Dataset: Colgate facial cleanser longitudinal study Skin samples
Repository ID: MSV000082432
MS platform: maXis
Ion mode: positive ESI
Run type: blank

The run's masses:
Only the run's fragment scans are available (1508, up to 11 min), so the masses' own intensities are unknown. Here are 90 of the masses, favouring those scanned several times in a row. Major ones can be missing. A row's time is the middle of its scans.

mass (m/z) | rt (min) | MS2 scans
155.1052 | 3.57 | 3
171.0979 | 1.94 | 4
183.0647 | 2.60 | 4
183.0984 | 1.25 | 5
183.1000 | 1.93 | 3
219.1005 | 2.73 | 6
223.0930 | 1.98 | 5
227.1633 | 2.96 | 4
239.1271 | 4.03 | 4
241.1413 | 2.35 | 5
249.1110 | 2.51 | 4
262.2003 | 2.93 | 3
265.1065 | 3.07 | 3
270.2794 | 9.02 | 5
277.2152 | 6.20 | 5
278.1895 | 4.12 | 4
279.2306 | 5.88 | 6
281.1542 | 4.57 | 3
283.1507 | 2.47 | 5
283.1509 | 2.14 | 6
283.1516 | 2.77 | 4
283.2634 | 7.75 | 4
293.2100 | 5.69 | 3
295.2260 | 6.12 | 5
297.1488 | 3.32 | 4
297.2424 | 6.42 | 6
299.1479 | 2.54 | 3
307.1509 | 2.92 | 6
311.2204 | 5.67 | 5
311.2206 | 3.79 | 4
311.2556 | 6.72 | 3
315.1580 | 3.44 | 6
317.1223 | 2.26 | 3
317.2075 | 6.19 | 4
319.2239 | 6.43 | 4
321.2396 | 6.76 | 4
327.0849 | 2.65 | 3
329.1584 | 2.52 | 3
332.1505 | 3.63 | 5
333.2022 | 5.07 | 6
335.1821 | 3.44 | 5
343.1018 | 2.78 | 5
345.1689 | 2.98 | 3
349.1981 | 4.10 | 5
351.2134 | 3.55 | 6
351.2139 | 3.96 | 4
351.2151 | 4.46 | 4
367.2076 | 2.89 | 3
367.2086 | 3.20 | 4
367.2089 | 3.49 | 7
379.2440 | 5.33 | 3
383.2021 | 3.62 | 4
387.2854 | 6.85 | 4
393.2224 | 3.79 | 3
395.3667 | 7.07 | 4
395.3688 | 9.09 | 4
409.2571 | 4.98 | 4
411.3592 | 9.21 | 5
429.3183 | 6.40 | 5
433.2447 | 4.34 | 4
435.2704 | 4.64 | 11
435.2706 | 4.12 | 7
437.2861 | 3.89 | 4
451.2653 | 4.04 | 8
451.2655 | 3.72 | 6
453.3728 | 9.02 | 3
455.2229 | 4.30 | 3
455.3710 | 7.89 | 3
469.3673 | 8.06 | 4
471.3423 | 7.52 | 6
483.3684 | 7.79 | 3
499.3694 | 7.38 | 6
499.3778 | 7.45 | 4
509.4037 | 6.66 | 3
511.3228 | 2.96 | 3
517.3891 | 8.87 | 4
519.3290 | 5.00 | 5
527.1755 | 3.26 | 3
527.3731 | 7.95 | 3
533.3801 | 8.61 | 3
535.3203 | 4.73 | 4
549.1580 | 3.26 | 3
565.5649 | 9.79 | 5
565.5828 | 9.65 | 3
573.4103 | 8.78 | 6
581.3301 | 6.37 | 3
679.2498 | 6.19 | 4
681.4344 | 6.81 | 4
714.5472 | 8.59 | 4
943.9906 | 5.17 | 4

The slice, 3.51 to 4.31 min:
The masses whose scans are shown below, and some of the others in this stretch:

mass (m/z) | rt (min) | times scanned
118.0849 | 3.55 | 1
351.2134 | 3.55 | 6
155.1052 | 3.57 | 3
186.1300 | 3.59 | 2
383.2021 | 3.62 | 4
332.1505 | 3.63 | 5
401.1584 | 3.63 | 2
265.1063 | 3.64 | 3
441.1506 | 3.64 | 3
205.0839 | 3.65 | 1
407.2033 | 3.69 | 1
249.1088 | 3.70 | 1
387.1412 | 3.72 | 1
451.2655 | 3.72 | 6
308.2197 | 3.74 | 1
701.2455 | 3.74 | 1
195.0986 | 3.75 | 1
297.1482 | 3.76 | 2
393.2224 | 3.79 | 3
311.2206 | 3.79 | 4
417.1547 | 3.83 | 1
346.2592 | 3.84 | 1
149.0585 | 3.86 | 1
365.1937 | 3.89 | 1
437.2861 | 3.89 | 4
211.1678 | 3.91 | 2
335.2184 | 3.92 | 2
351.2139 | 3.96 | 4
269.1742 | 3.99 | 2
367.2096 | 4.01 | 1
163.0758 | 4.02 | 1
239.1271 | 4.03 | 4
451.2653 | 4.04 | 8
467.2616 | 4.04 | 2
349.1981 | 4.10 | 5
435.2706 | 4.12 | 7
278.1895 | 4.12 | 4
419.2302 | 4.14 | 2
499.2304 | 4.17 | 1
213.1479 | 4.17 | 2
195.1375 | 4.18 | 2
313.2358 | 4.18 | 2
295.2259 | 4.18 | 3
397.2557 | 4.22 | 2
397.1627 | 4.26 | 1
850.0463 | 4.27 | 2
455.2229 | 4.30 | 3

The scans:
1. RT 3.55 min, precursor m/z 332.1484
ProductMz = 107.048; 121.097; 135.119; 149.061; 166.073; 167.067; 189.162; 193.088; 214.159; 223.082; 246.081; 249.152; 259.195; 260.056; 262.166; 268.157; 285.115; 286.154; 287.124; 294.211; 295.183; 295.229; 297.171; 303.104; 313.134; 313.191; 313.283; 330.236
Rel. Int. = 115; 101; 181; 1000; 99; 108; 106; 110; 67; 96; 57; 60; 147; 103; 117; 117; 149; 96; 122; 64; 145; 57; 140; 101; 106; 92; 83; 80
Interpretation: Ion formula probably C18H22NO5+.

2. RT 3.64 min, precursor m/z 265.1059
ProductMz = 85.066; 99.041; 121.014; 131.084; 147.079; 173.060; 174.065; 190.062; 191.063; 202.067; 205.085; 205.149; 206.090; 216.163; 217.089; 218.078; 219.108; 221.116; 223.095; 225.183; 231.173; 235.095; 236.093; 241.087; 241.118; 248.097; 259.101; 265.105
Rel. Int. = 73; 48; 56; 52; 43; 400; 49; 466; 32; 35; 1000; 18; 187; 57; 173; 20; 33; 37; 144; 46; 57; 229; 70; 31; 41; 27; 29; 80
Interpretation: The ion is C14H17O5+. Estimated probability 0.99.
Peak formulas, by exact mass:
- 265.105 C14H17O5+ precursor
- 235.095 C13H15O4+ (loss of CH2O)
- 223.095 C12H15O4+ (loss of C2H2O)
- 205.085 C12H13O3+ (loss of C2H4O2)
- 173.060 C11H9O2+ (loss of C3H8O3)
- 147.079 C10H11O+ (loss of C4H6O4)
- 131.084 C10H11+ (loss of C4H6O5)
- 121.014 C3H5O5+ (loss of C11H12)
- 85.066 C5H9O+ (loss of C9H8O4)

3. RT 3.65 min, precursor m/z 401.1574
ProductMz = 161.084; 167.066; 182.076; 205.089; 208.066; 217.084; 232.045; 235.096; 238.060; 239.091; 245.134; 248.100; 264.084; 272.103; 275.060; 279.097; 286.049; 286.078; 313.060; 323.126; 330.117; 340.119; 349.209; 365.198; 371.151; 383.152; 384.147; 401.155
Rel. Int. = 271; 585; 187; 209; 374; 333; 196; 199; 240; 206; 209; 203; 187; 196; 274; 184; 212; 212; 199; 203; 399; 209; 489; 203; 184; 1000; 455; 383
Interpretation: The ion is C22H25O7+. A better scan would help confirm this. Some main peaks are unassigned, so the spectrum may be mixed.

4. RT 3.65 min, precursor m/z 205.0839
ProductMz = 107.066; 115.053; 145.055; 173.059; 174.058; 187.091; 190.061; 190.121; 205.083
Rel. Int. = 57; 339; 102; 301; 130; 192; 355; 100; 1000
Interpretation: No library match. Candidate ion formulas, none certain: C12H13O3+ 0.57. Assuming C12H13O3+: assigned product ions: 173.059 C11H9O2+, 115.053 C9H7+.

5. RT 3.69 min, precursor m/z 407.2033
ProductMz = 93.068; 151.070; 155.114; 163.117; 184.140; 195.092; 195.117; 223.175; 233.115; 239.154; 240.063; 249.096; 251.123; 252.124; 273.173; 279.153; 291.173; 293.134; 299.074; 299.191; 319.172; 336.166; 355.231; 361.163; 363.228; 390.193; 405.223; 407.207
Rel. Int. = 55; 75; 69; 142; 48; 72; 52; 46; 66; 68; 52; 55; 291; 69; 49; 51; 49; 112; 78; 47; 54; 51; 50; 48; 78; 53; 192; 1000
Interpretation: Ion formula probably C22H31O7+. A better scan would help confirm this.

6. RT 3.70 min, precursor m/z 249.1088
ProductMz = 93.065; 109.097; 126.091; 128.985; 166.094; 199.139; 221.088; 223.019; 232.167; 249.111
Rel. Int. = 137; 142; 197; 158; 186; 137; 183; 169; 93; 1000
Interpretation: Ion formula probably C12H18NaO4+. A better scan would help confirm this.

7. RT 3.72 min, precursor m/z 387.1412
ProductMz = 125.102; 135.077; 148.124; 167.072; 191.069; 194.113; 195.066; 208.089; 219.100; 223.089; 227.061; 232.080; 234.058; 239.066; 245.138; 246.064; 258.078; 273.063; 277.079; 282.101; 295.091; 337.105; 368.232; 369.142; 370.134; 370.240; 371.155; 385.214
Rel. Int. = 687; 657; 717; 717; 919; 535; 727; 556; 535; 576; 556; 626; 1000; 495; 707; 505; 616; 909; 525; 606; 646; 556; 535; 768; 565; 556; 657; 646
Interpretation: Ion formula probably C21H23O7+. A better scan would help confirm this. Some main peaks are unassigned, so the spectrum may be mixed.

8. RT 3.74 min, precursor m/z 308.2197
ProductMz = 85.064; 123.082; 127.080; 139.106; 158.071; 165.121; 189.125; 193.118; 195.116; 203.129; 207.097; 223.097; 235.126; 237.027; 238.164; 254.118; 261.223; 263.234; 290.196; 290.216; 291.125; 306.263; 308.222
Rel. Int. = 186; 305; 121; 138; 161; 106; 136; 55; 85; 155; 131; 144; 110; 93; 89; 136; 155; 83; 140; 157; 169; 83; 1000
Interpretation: Ion formula probably C18H30NO3+. A better scan would help confirm this.

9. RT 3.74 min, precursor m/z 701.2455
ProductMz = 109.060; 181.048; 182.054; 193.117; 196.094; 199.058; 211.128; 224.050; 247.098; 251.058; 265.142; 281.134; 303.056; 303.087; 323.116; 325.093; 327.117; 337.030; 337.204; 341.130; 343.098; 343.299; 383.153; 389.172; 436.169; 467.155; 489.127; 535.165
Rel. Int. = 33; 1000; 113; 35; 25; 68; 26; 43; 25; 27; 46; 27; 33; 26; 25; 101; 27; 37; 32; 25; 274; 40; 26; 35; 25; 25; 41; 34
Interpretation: C35H41O15+; most likely C35H40O15 as [M+H]+. No structure assigned. Estimated probability 0.76.
Peak formulas, by exact mass:
- 489.127 C20H25O14+
- 343.098 C22H15O4+
- 325.093 C15H17O8+
- 265.142 C15H21O4+
- 181.048 C9H9O4+
Structure candidates for C35H40O15 [M+H]+, most likely first:
- COc1cc(C2OCC3C(c4ccc(OC5OC(COC(=O)c6cc(OC)c(O)c(OC)c6)C(O)C(O)C5O)c(OC)c4)OCC23)ccc1O (in silico), p=0.19
- not listed, p=0.81

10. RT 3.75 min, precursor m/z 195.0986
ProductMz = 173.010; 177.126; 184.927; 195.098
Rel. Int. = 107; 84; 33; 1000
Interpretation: The ion is C9H16NaO3+. A better scan would help confirm this.

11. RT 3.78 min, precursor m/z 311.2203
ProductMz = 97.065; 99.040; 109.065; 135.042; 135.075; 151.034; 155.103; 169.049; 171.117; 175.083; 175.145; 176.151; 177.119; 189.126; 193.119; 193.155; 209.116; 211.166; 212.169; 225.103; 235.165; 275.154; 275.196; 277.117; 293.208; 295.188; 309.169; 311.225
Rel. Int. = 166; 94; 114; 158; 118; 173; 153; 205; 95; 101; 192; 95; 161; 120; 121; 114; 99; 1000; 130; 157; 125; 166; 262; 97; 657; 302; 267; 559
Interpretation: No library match. Formula: undetermined. Neutral losses: H2O to 293.208.

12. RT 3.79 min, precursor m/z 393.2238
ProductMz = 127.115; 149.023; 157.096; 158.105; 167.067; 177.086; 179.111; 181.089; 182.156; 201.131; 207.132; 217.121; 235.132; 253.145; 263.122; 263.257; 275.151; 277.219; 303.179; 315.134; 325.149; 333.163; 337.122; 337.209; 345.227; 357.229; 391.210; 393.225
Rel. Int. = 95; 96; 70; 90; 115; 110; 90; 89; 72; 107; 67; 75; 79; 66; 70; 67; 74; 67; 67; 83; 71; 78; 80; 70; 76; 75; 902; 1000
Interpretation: Ion formula probably C20H34NaO6+. A better scan would help confirm this.

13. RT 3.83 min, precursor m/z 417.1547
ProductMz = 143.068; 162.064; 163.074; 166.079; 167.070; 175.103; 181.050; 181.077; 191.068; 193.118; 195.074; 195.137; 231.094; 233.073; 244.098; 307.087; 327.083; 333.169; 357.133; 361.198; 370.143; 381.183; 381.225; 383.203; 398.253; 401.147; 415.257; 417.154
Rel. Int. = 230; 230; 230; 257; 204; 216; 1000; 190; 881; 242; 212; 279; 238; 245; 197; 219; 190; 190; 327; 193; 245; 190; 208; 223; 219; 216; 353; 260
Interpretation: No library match. Formula: undetermined. Neutral losses: C2H4O2 to 357.133.

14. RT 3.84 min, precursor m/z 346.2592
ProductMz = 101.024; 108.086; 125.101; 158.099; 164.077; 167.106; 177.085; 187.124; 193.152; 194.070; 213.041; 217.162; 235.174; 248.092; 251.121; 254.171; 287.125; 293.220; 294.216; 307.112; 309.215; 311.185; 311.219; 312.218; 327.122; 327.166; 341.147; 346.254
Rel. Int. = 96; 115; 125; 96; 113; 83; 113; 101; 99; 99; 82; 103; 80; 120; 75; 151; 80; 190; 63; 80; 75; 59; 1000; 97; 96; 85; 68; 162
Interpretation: Ion formula probably C18H36NO5+. A better scan would help confirm this. Estimated probability 0.81.
Peak formulas, by exact mass:
- 346.254 C18H36NO5+ precursor
- 312.218 C17H30NO4+
- 311.219 C18H31O4+ (loss of H2O + NH3)
- 167.106 C10H15O2+
- 101.024 C4H5O3+

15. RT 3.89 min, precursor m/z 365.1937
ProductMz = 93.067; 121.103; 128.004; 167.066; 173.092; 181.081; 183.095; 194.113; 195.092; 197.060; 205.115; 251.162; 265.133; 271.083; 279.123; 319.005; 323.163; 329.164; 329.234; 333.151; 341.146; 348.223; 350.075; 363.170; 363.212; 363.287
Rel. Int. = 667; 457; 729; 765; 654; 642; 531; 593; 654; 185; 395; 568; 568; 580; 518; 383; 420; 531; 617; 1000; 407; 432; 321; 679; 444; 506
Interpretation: Ion formula probably C20H29O6+. A better scan would help confirm this.

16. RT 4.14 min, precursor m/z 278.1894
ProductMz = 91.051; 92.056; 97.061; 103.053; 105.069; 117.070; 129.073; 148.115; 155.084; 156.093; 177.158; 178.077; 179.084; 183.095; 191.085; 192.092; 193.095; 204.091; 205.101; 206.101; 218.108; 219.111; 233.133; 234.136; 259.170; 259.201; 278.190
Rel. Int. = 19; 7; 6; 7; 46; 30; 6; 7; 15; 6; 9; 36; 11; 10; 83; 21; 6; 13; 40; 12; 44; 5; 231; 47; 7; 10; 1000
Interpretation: The ion is C20H24N+. Estimated probability 1.00. Class: Dibenzocycloheptenes.
Peak formulas, by exact mass:
- 278.190 C20H24N+ precursor
- 233.133 C18H17+ (loss of C2H7N)
- 205.101 C16H13+ (loss of C4H11N)
- 191.085 C15H11+ (loss of C5H13N)
- 179.084 C14H11+ (loss of C6H13N)
- 155.084 C12H11+ (loss of C8H13N)
- 117.070 C9H9+ (loss of C11H15N)
- 105.069 C8H9+ (loss of C12H15N)

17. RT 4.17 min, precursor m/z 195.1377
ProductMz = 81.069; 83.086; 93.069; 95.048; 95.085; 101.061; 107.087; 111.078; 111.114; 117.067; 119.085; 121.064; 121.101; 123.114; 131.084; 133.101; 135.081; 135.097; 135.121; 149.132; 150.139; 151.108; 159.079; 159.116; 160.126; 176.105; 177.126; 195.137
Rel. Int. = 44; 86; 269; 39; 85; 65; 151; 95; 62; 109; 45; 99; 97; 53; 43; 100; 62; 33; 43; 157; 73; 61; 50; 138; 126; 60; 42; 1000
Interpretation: The ion is C12H19O2+. Estimated probability 1.00.
Peak formulas, by exact mass:
- 195.137 C12H19O2+ precursor
- 177.126 C12H17O+ (loss of H2O)
- 159.116 C12H15+ (loss of 2 H2O)
- 149.132 C11H17+ (loss of CH2O2)
- 135.081 C9H11O+ (loss of C3H8O)
- 133.101 C10H13+ (loss of C2H6O2)
- 131.084 C10H11+
- 121.101 C9H13+ (loss of C3H6O2)
- 121.064 C8H9O+ (loss of C4H10O)
- 119.085 C9H11+ (loss of C3H8O2)
- 95.085 C7H11+ (loss of C5H8O2)
- 95.048 C6H7O+ (loss of C6H12O)
- 93.069 C7H9+ (loss of C5H10O2)
- 83.086 C6H11+ (loss of C6H8O2)
- 81.069 C6H9+ (loss of C6H10O2)

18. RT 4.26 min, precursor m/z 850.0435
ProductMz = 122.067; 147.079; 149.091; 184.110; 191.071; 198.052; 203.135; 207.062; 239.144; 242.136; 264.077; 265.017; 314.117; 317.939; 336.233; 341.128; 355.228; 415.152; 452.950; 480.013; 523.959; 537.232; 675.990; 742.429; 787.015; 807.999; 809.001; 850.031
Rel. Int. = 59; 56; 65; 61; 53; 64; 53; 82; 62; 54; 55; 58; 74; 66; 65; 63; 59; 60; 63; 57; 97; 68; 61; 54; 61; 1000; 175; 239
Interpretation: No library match. Formula: undetermined. Neutral losses: C3H6 to 807.999. Small ions: 149.091 C5H13N2O3+.

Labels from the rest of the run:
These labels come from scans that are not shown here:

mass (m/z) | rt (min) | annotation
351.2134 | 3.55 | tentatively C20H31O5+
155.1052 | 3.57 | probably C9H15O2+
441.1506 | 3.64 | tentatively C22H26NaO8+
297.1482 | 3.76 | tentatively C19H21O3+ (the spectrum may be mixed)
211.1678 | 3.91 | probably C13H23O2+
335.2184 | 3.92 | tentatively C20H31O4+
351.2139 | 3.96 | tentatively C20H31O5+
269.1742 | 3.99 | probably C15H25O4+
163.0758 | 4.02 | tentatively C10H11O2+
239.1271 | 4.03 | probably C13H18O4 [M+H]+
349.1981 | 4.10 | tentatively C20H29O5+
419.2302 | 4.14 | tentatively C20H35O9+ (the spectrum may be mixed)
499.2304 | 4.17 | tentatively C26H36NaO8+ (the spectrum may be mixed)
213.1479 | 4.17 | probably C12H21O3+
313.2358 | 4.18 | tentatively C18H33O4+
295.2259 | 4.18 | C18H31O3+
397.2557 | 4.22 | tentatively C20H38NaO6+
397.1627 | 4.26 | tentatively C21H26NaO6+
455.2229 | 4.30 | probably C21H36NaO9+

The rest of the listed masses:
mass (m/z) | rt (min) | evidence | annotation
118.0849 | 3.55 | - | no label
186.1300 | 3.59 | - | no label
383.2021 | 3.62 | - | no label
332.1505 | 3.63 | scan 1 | tentatively C18H22NO5+
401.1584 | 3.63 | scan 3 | probably C22H25O7+ (the spectrum may be mixed)
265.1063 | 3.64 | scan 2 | C14H17O5+
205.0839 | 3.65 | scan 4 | no label
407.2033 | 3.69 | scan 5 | tentatively C22H31O7+
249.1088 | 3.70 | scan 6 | tentatively C12H18NaO4+
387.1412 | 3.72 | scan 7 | tentatively C21H23O7+ (the spectrum may be mixed)
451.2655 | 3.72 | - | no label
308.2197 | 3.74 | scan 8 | tentatively C18H30NO3+
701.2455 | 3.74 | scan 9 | probably C35H40O15 [M+H]+
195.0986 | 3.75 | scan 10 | probably C9H16NaO3+
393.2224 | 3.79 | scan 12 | tentatively C20H34NaO6+
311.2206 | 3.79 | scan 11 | no label
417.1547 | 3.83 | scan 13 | no label
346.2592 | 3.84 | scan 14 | tentatively C18H36NO5+
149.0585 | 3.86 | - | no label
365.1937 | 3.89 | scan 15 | tentatively C20H29O6+
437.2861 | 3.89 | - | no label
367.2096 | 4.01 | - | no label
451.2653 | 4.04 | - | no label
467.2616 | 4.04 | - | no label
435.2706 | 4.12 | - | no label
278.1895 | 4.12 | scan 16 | C20H24N+
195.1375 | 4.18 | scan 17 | C12H19O2+
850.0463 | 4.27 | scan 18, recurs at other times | no label (perhaps background, or a peak's tail)